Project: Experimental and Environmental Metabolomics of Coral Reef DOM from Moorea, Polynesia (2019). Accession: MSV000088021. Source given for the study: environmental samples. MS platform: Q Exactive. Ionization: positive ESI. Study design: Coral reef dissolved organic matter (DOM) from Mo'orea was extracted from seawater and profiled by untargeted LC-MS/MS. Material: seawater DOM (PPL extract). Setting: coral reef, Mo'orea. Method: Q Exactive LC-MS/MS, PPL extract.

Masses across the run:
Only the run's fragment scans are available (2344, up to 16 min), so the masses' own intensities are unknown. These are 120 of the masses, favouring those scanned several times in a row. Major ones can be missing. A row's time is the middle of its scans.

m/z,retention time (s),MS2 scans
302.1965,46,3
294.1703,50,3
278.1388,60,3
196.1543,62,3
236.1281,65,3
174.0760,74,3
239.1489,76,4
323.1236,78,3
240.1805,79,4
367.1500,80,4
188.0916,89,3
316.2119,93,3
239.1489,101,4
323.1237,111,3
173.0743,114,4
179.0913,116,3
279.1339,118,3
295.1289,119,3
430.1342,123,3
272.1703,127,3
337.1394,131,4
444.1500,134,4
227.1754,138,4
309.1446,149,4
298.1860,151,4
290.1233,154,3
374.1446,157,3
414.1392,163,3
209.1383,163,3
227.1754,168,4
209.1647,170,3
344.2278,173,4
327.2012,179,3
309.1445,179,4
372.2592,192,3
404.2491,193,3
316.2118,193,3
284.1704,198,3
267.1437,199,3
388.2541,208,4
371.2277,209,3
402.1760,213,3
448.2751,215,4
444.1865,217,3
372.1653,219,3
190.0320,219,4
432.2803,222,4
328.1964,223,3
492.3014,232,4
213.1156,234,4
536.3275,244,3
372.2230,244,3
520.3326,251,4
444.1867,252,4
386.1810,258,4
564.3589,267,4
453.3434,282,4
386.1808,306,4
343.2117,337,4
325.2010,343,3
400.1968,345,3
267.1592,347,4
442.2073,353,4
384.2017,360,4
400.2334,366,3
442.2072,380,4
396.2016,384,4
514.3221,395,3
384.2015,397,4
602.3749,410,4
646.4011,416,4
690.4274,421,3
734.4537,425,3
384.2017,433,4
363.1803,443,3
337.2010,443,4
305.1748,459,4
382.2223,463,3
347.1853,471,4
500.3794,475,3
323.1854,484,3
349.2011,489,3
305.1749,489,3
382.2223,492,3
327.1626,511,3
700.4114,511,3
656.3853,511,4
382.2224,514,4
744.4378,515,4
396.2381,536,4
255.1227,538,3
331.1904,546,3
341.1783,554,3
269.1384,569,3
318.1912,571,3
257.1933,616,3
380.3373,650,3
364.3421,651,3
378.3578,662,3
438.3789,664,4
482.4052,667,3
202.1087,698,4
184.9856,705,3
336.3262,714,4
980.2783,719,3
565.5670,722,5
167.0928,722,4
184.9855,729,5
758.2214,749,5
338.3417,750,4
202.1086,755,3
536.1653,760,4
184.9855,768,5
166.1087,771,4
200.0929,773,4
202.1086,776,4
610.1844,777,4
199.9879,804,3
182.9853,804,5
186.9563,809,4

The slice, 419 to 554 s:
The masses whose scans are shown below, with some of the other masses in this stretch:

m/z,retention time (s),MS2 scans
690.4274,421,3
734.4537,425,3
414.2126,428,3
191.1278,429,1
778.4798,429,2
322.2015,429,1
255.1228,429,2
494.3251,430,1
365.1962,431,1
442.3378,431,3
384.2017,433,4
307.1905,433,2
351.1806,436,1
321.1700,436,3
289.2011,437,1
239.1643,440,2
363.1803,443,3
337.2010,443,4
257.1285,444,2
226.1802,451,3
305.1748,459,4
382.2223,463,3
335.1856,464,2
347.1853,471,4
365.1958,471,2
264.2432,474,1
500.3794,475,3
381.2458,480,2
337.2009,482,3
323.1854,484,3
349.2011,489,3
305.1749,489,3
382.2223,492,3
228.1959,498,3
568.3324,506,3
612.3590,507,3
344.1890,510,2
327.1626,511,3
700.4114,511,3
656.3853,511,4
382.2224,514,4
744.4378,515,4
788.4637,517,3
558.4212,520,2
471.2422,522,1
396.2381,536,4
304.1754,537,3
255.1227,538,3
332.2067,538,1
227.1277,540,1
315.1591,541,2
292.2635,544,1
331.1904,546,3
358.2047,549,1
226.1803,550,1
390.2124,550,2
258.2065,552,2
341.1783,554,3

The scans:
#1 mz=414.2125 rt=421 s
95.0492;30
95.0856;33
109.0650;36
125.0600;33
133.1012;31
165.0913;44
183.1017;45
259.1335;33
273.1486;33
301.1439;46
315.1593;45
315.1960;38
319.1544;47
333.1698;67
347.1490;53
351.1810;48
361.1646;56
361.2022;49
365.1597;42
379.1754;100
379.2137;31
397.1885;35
C20H32NO8+; most likely C20H28O8 as [M+NH4]+. No structure assigned.
Annotated peaks: m/z 379.1754 C20H27O7+ (loss of H2O + NH3) | m/z 365.1597 C19H25O7+ | m/z 361.1646 C20H25O6+ (loss of 2 H2O + NH3) | m/z 351.1810 C19H27O6+ (loss of CH5NO2) | m/z 347.1490 C19H23O6+ | m/z 333.1698 C19H25O5+ | m/z 319.1544 C18H23O5+ | m/z 315.1593 C19H23O4+ | m/z 301.1439 C18H21O4+ | m/z 273.1486 C17H21O3+ | m/z 183.1017 C10H15O3+ | m/z 165.0913 C10H13O2+ | m/z 133.1012 C10H13+ | m/z 125.0600 C7H9O2+ | m/z 109.0650 C7H9O+ | m/z 95.0856 C7H11+ | m/z 95.0492 C6H7O+

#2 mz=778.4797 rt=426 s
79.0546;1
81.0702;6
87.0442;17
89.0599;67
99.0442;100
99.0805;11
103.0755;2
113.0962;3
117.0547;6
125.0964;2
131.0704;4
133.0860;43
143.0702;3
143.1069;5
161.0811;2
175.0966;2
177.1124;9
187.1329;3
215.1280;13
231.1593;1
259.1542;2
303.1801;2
C35H72NO17+; most likely C35H68O17 as [M+NH4]+. No structure assigned.
Annotated peaks: m/z 215.1280 C11H19O4+ | m/z 177.1124 C8H17O4+ | m/z 143.1069 C8H15O2+ | m/z 133.0860 C6H13O3+ | m/z 117.0547 C5H9O3+ | m/z 99.0805 C6H11O+ | m/z 99.0442 C5H7O2+ | m/z 89.0599 C4H9O2+ | m/z 87.0442 C4H7O2+ | m/z 81.0702 C6H9+
Chance of each structure for C35H68O17 [M+NH4]+: C#CCOCCOCCOCCOCCOCCOCCOCCOCCOCCOCCOCCOCCOCCOCCOCCOCCO 16% | none of these 84%

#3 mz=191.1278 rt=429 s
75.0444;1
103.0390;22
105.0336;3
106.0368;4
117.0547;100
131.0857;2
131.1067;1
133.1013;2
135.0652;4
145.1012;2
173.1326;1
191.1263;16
C9H19O4+; most likely C9H18O4 as [M+H]+. No structure assigned.
Annotated peaks: m/z 191.1263 C9H19O4+ (precursor) | m/z 117.0547 C5H9O3+ (loss of C4H10O) | m/z 103.0390 C4H7O3+ (loss of C5H12O)

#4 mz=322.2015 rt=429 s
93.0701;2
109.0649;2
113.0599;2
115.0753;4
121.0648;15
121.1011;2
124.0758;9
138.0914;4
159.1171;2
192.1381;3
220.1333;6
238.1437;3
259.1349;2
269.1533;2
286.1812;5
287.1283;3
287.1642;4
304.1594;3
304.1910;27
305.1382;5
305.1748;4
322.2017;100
Composition C18H28NO4+; not identified further.
Annotated peaks: m/z 322.2017 C18H28NO4+ (precursor) | m/z 305.1748 C18H25O4+ (loss of NH3) | m/z 304.1910 C18H26NO3+ (loss of H2O) | m/z 287.1642 C18H23O3+ (loss of H2O + NH3) | m/z 286.1812 C18H24NO2+ (loss of 2 H2O) | m/z 269.1533 C18H21O2+ (loss of 2 H2O + NH3) | m/z 238.1437 C13H20NO3+ (loss of C5H8O) | m/z 220.1333 C13H18NO2+ | m/z 192.1381 C12H18NO+ | m/z 159.1171 C12H15+ | m/z 138.0914 C8H12NO+ | m/z 124.0758 C7H10NO+ | m/z 121.1011 C9H13+ | m/z 121.0648 C8H9O+ | m/z 115.0753 C6H11O2+ | m/z 113.0599 C6H9O2+ | m/z 109.0649 C7H9O+ | m/z 93.0701 C7H9+

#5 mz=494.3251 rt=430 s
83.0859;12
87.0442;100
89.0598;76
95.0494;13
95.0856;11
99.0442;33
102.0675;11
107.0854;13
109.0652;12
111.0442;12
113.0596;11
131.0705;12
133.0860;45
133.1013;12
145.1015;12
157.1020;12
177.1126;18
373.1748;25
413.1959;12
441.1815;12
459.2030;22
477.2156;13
Candidate ion formulas, none certain: C24H49NO7P+ 0.16. Low-mass fragments fit 145.1015 C11H13+, 133.1013 C10H13+, 133.0860 C6H13O3+, 131.0705 C6H11O3+, 113.0596 C6H9O2+, 111.0442 C6H7O2+, 109.0652 C7H9O+, 107.0854 C8H11+, 99.0442 C5H7O2+, 95.0856 C7H11+, 95.0494 C6H7O+, 89.0598 C4H9O2+, 87.0442 C4H7O2+, 83.0859 C6H11+. Commonly read as 133.0860 (polyethylene glycol unit), 89.0598 (polyethylene glycol unit), though other structures fit.

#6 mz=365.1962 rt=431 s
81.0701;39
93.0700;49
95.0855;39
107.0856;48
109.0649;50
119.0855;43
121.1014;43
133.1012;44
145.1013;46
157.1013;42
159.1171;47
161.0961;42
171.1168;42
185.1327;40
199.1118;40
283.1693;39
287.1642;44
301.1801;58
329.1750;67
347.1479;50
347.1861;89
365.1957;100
C20H29O6+; most likely C20H28O6 as [M+H]+. No structure assigned.
Annotated peaks: m/z 365.1957 C20H29O6+ (precursor) | m/z 347.1861 C20H27O5+ (loss of H2O) | m/z 329.1750 C20H25O4+ (loss of 2 H2O) | m/z 301.1801 C19H25O3+ (loss of CH2O2 + H2O) | m/z 287.1642 C18H23O3+ (loss of C2H6O3) | m/z 283.1693 C19H23O2+ | m/z 199.1118 C14H15O+ | m/z 185.1327 C14H17+ | m/z 171.1168 C13H15+ | m/z 161.0961 C11H13O+ | m/z 159.1171 C12H15+ | m/z 157.1013 C12H13+ | m/z 145.1013 C11H13+ | m/z 133.1012 C10H13+ | m/z 121.1014 C9H13+ | m/z 119.0855 C9H11+ | m/z 109.0649 C7H9O+ | m/z 107.0856 C8H11+ | m/z 95.0855 C7H11+ | m/z 93.0700 C7H9+ | m/z 81.0701 C6H9+

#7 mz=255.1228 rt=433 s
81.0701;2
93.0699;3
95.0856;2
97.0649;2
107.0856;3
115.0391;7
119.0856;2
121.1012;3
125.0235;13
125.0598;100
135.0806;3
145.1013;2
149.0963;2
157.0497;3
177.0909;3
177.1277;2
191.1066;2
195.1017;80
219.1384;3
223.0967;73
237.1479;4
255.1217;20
C13H19O5+; most likely C13H18O5 as [M+H]+. No structure assigned.
Annotated peaks: m/z 255.1217 C13H19O5+ (precursor) | m/z 223.0967 C12H15O4+ (loss of CH4O) | m/z 195.1017 C11H15O3+ (loss of C2H4O2) | m/z 125.0598 C7H9O2+ | m/z 125.0235 C6H5O3+ | m/z 115.0391 C5H7O3+

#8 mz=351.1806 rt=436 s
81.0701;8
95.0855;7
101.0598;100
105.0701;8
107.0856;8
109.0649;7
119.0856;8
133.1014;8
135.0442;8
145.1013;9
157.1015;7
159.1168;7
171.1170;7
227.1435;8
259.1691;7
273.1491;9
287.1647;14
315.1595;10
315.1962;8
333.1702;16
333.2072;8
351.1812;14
Composition C19H27O6+; not identified further.
Annotated peaks: m/z 351.1812 C19H27O6+ (precursor) | m/z 333.1702 C19H25O5+ (loss of H2O) | m/z 315.1595 C19H23O4+ (loss of 2 H2O) | m/z 287.1647 C18H23O3+ (loss of CH2O2 + H2O) | m/z 273.1491 C17H21O3+ (loss of C2H6O3) | m/z 259.1691 C17H23O2+ (loss of C2H4O4) | m/z 227.1435 C16H19O+ | m/z 171.1170 C13H15+ | m/z 159.1168 C12H15+ | m/z 157.1015 C12H13+ | m/z 145.1013 C11H13+ | m/z 135.0442 C8H7O2+ | m/z 133.1014 C10H13+ | m/z 119.0856 C9H11+ | m/z 109.0649 C7H9O+ | m/z 107.0856 C8H11+ | m/z 105.0701 C8H9+ | m/z 101.0598 C5H9O2+ | m/z 95.0855 C7H11+ | m/z 81.0701 C6H9+

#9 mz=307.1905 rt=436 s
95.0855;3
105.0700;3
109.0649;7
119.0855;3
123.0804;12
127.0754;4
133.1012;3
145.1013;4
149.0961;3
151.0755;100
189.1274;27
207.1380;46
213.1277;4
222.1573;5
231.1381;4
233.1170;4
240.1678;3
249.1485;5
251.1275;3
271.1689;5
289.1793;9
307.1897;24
Composition C18H27O4+; not identified further.
Annotated peaks: m/z 307.1897 C18H27O4+ (precursor) | m/z 289.1793 C18H25O3+ (loss of H2O) | m/z 271.1689 C18H23O2+ (loss of 2 H2O) | m/z 249.1485 C15H21O3+ (loss of C3H6O) | m/z 233.1170 C14H17O3+ (loss of C4H10O) | m/z 231.1381 C15H19O2+ (loss of C3H8O2) | m/z 213.1277 C15H17O+ | m/z 207.1380 C13H19O2+ | m/z 189.1274 C13H17O+ | m/z 151.0755 C9H11O2+ | m/z 145.1013 C11H13+ | m/z 123.0804 C8H11O+ | m/z 109.0649 C7H9O+

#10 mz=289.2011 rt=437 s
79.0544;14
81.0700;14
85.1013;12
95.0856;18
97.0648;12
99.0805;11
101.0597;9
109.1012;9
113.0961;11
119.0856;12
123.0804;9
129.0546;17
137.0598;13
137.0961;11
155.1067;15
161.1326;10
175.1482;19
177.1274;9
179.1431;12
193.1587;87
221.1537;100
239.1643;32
C15H29O5+; most likely C15H28O5 as [M+H]+. No structure assigned.
Annotated peaks: m/z 239.1643 C14H23O3+ | m/z 221.1537 C14H21O2+ | m/z 193.1587 C13H21O+ | m/z 179.1431 C12H19O+ | m/z 177.1274 C12H17O+ | m/z 175.1482 C13H19+ | m/z 161.1326 C12H17+ | m/z 155.1067 C9H15O2+ | m/z 137.0961 C9H13O+ | m/z 137.0598 C8H9O2+ | m/z 129.0546 C6H9O3+ | m/z 123.0804 C8H11O+ | m/z 119.0856 C9H11+ | m/z 113.0961 C7H13O+ | m/z 109.1012 C8H13+ | m/z 101.0597 C5H9O2+ | m/z 99.0805 C6H11O+ | m/z 97.0648 C6H9O+ | m/z 95.0856 C7H11+ | m/z 85.1013 C6H13+ | m/z 81.0700 C6H9+ | m/z 79.0544 C6H7+

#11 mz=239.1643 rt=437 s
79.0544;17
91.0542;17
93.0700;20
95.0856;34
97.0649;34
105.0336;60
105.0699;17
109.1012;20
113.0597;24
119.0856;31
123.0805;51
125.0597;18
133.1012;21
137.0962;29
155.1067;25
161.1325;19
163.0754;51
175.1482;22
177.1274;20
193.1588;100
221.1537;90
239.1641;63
Composition C14H23O3+; not identified further.
Annotated peaks: m/z 239.1641 C14H23O3+ (precursor) | m/z 221.1537 C14H21O2+ (loss of H2O) | m/z 193.1588 C13H21O+ (loss of CH2O2) | m/z 177.1274 C12H17O+ (loss of C2H6O2) | m/z 175.1482 C13H19+ (loss of CH2O2 + H2O) | m/z 161.1325 C12H17+ (loss of C2H6O3) | m/z 155.1067 C9H15O2+ (loss of C5H8O) | m/z 137.0962 C9H13O+ | m/z 133.1012 C10H13+ | m/z 125.0597 C7H9O2+ | m/z 123.0805 C8H11O+ | m/z 119.0856 C9H11+ | m/z 113.0597 C6H9O2+ | m/z 109.1012 C8H13+ | m/z 105.0699 C8H9+ | m/z 105.0336 C7H5O+ | m/z 97.0649 C6H9O+ | m/z 95.0856 C7H11+ | m/z 93.0700 C7H9+ | m/z 91.0542 C7H7+ | m/z 79.0544 C6H7+

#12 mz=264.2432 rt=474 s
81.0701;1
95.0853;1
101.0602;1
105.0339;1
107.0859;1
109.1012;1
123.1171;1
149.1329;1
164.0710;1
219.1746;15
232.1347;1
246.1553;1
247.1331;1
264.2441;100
Low-mass fragments fit 109.1012 C8H13+, 95.0853 C7H11+, 81.0701 C6H9+.

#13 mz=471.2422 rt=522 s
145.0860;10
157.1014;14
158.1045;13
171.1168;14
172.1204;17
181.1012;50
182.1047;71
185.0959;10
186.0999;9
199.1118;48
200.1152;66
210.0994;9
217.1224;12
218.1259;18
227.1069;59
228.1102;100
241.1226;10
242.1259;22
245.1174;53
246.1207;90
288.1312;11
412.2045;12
Tentative composition C23H36NO9+. What was isolated is the M+1 isotope of that ion.

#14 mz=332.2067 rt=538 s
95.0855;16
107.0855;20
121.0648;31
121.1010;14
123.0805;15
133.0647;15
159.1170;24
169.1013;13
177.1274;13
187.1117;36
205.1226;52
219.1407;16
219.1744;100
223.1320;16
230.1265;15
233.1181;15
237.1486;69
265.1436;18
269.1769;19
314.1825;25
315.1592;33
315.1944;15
C16H30NO6+; most likely C16H26O6 as [M+NH4]+. No structure assigned.
Annotated peaks: m/z 265.1436 C15H21O4+ | m/z 237.1486 C14H21O3+ | m/z 233.1181 C14H17O3+ | m/z 223.1320 C13H19O3+ | m/z 219.1744 C15H23O+ | m/z 205.1226 C13H17O2+ | m/z 187.1117 C13H15O+ | m/z 177.1274 C12H17O+ | m/z 169.1013 C13H13+ | m/z 159.1170 C12H15+ | m/z 133.0647 C9H9O+ | m/z 123.0805 C8H11O+ | m/z 121.1010 C9H13+ | m/z 121.0648 C8H9O+ | m/z 107.0855 C8H11+ | m/z 95.0855 C7H11+

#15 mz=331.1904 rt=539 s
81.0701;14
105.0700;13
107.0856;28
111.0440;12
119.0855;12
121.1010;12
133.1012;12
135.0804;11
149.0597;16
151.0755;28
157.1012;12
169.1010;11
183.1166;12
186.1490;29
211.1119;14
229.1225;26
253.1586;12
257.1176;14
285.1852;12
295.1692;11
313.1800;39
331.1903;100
Composition C20H27O4+; not identified further.
Annotated peaks: m/z 331.1903 C20H27O4+ (precursor) | m/z 313.1800 C20H25O3+ (loss of H2O) | m/z 295.1692 C20H23O2+ (loss of 2 H2O) | m/z 285.1852 C19H25O2+ (loss of CH2O2) | m/z 257.1176 C16H17O3+ (loss of C4H10O) | m/z 253.1586 C18H21O+ (loss of C2H6O3) | m/z 229.1225 C15H17O2+ | m/z 211.1119 C15H15O+ | m/z 183.1166 C14H15+ | m/z 169.1010 C13H13+ | m/z 157.1012 C12H13+ | m/z 151.0755 C9H11O2+ | m/z 149.0597 C9H9O2+ | m/z 135.0804 C9H11O+ | m/z 133.1012 C10H13+ | m/z 121.1010 C9H13+ | m/z 119.0855 C9H11+ | m/z 111.0440 C6H7O2+ | m/z 107.0856 C8H11+ | m/z 105.0700 C8H9+ | m/z 81.0701 C6H9+

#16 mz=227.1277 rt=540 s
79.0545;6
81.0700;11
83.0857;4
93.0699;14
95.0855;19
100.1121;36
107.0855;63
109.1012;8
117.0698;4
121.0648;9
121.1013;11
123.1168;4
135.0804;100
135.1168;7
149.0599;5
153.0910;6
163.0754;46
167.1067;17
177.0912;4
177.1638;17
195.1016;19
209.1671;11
C12H19O4+; most likely C12H18O4 as [M+H]+. No structure assigned.
Annotated peaks: m/z 195.1016 C11H15O3+ (loss of CH4O) | m/z 177.0912 C11H13O2+ | m/z 167.1067 C10H15O2+ (loss of C2H4O2) | m/z 163.0754 C10H11O2+ | m/z 153.0910 C9H13O2+ (loss of C3H6O2) | m/z 149.0599 C9H9O2+ | m/z 135.1168 C10H15+ (loss of C2H4O4) | m/z 135.0804 C9H11O+ (loss of C3H8O3) | m/z 123.1168 C9H15+ | m/z 121.1013 C9H13+ | m/z 121.0648 C8H9O+ | m/z 117.0698 C9H9+ | m/z 109.1012 C8H13+ | m/z 107.0855 C8H11+ | m/z 95.0855 C7H11+ | m/z 93.0699 C7H9+ | m/z 81.0700 C6H9+ | m/z 79.0545 C6H7+

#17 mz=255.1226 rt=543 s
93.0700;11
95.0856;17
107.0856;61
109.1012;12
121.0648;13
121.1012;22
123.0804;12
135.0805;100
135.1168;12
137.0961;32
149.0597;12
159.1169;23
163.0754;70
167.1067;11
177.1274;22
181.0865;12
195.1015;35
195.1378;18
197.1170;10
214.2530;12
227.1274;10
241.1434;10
Composition C13H19O5+; not identified further.
Annotated peaks: m/z 227.1274 C12H19O4+ (loss of CO) | m/z 197.1170 C11H17O3+ (loss of C2H2O2) | m/z 195.1015 C11H15O3+ (loss of C2H4O2) | m/z 181.0865 C10H13O3+ (loss of C3H6O2) | m/z 177.1274 C12H17O+ (loss of CH2O4) | m/z 167.1067 C10H15O2+ (loss of C3H4O3) | m/z 163.0754 C10H11O2+ (loss of C3H8O3) | m/z 159.1169 C12H15+ (loss of CH4O5) | m/z 149.0597 C9H9O2+ | m/z 137.0961 C9H13O+ | m/z 135.1168 C10H15+ | m/z 135.0805 C9H11O+ | m/z 123.0804 C8H11O+ | m/z 121.1012 C9H13+ | m/z 121.0648 C8H9O+ | m/z 109.1012 C8H13+ | m/z 107.0856 C8H11+ | m/z 95.0856 C7H11+ | m/z 93.0700 C7H9+

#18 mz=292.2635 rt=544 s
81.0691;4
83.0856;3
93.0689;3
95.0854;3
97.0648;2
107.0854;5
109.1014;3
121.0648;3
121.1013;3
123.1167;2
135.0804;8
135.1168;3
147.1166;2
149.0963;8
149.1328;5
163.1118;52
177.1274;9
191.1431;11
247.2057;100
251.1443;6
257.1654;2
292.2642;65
Composition C19H34NO+; not identified further.
Annotated peaks: m/z 292.2642 C19H34NO+ (precursor) | m/z 247.2057 C17H27O+ (loss of C2H7N) | m/z 191.1431 C13H19O+ | m/z 177.1274 C12H17O+ | m/z 163.1118 C11H15O+ | m/z 149.1328 C11H17+ | m/z 149.0963 C10H13O+ | m/z 135.0804 C9H11O+ | m/z 107.0854 C8H11+ | m/z 81.0691 C6H9+

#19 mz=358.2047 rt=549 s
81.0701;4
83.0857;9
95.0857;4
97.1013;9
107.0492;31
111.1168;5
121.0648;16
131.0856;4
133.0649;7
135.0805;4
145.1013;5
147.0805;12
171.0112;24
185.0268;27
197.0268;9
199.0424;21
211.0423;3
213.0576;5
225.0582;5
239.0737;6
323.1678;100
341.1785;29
Composition C18H32NO4S+; not identified further.
Annotated peaks: m/z 341.1785 C18H29O4S+ (loss of NH3) | m/z 323.1678 C18H27O3S+ (loss of H2O + NH3) | m/z 213.0576 C10H13O3S+ | m/z 199.0424 C9H11O3S+ | m/z 185.0268 C8H9O3S+ | m/z 171.0112 C7H7O3S+ | m/z 147.0805 C10H11O+ | m/z 145.1013 C11H13+ | m/z 135.0805 C9H11O+ | m/z 133.0649 C9H9O+ | m/z 131.0856 C10H11+ | m/z 121.0648 C8H9O+ | m/z 111.1168 C8H15+ | m/z 107.0492 C7H7O+ | m/z 97.1013 C7H13+ | m/z 83.0857 C6H11+ | m/z 81.0701 C6H9+

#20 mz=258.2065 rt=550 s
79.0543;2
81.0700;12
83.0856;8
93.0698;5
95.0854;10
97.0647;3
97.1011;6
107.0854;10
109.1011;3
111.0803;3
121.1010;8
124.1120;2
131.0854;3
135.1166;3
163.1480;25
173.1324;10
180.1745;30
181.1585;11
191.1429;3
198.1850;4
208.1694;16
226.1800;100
Composition C14H28NO3+; not identified further.
Annotated peaks: m/z 226.1800 C13H24NO2+ (loss of CH4O) | m/z 208.1694 C13H22NO+ | m/z 198.1850 C12H24NO+ (loss of C2H4O2) | m/z 181.1585 C12H21O+ (loss of C2H7NO2) | m/z 180.1745 C12H22N+ (loss of C2H6O3) | m/z 173.1324 C13H17+ | m/z 163.1480 C12H19+ | m/z 121.1010 C9H13+ | m/z 107.0854 C8H11+ | m/z 97.1011 C7H13+ | m/z 95.0854 C7H11+ | m/z 93.0698 C7H9+ | m/z 83.0856 C6H11+ | m/z 81.0700 C6H9+

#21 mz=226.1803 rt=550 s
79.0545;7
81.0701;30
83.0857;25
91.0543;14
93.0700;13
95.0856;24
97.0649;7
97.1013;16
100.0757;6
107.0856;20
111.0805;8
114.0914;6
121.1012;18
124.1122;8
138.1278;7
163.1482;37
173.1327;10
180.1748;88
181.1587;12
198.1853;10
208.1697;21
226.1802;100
Level 3: related to the [M+H-H2O]+ ion of Brassylic acid, O=C(O)CCCCCCCCCCCC(=O)O, with +HN -O (-0.9840 Da). That gives C13H24NO2+. Likely change: O replaced by NH (such as acid to amide). The formula is firmer than the structure.
Annotated peaks: m/z 226.1802 C13H24NO2+ (precursor) | m/z 208.1697 C13H22NO+ (loss of H2O) | m/z 181.1587 C12H21O+ (loss of CH3NO) | m/z 180.1748 C12H22N+ (loss of CH2O2) | m/z 173.1327 C13H17+ (loss of 2 H2O + NH3) | m/z 163.1482 C12H19+ (loss of CH5NO2) | m/z 138.1278 C9H16N+ (loss of C4H8O2) | m/z 124.1122 C8H14N+ | m/z 121.1012 C9H13+ | m/z 114.0914 C6H12NO+ | m/z 111.0805 C7H11O+ | m/z 107.0856 C8H11+ | m/z 100.0757 C5H10NO+ | m/z 97.1013 C7H13+ | m/z 97.0649 C6H9O+ | m/z 95.0856 C7H11+ | m/z 93.0700 C7H9+ | m/z 91.0543 C7H7+ | m/z 83.0857 C6H11+ | m/z 81.0701 C6H9+ | m/z 79.0545 C6H7+

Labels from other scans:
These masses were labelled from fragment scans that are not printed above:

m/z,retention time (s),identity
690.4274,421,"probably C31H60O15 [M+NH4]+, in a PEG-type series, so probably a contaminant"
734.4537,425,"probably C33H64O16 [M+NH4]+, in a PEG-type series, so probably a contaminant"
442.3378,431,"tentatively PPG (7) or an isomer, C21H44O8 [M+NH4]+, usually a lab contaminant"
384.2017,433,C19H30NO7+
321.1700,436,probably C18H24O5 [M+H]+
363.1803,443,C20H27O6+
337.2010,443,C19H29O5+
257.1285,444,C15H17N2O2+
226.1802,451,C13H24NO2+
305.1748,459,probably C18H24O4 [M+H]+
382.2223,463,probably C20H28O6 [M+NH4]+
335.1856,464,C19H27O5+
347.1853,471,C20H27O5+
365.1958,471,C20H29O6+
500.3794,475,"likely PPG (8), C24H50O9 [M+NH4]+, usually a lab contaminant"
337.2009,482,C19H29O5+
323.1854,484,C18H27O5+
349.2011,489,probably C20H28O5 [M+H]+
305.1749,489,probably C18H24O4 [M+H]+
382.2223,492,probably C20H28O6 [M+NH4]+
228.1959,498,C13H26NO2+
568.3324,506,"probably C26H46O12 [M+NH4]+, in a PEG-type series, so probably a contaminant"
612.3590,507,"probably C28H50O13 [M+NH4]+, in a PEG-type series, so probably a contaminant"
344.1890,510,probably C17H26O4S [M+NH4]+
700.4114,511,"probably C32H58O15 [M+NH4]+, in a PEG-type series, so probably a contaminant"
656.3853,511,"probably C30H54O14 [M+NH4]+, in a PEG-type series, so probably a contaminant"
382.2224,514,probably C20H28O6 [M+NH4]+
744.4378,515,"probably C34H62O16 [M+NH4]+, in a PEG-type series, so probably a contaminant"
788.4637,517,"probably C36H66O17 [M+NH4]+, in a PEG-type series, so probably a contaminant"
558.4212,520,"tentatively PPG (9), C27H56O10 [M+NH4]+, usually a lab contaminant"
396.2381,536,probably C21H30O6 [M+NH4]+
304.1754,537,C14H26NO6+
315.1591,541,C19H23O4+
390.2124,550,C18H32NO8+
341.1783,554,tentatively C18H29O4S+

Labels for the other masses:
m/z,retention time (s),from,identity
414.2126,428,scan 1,probably C20H28O8 [M+NH4]+
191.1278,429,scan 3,probably C9H18O4 [M+H]+
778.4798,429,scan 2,"probably C35H68O17 [M+NH4]+, in a PEG-type series, so probably a contaminant"
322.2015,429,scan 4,C18H28NO4+
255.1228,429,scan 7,probably C13H18O5 [M+H]+
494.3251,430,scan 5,no label
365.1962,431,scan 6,probably C20H28O6 [M+H]+
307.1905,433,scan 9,C18H27O4+
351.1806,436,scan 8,C19H27O6+
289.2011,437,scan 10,probably C15H28O5 [M+H]+
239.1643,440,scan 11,C14H23O3+
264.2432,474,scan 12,no label
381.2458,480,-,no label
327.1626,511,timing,probably [M+H]+ of the molecule that gives 344.1890 (C17H26O4S)
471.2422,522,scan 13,perhaps an isotope peak of C23H36NO9+
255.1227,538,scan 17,C13H19O5+
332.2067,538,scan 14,probably C16H26O6 [M+NH4]+
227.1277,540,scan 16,probably C12H18O4 [M+H]+
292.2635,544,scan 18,C19H34NO+
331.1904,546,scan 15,C20H27O4+
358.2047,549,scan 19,C18H32NO4S+
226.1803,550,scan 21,C13H24NO2+
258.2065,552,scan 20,C14H28NO3+

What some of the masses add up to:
- At 510 s, 2 masses probably come from one molecule, C17H26O4S: 344.1890 [M+NH4]+ and 327.1626 [M+H]+.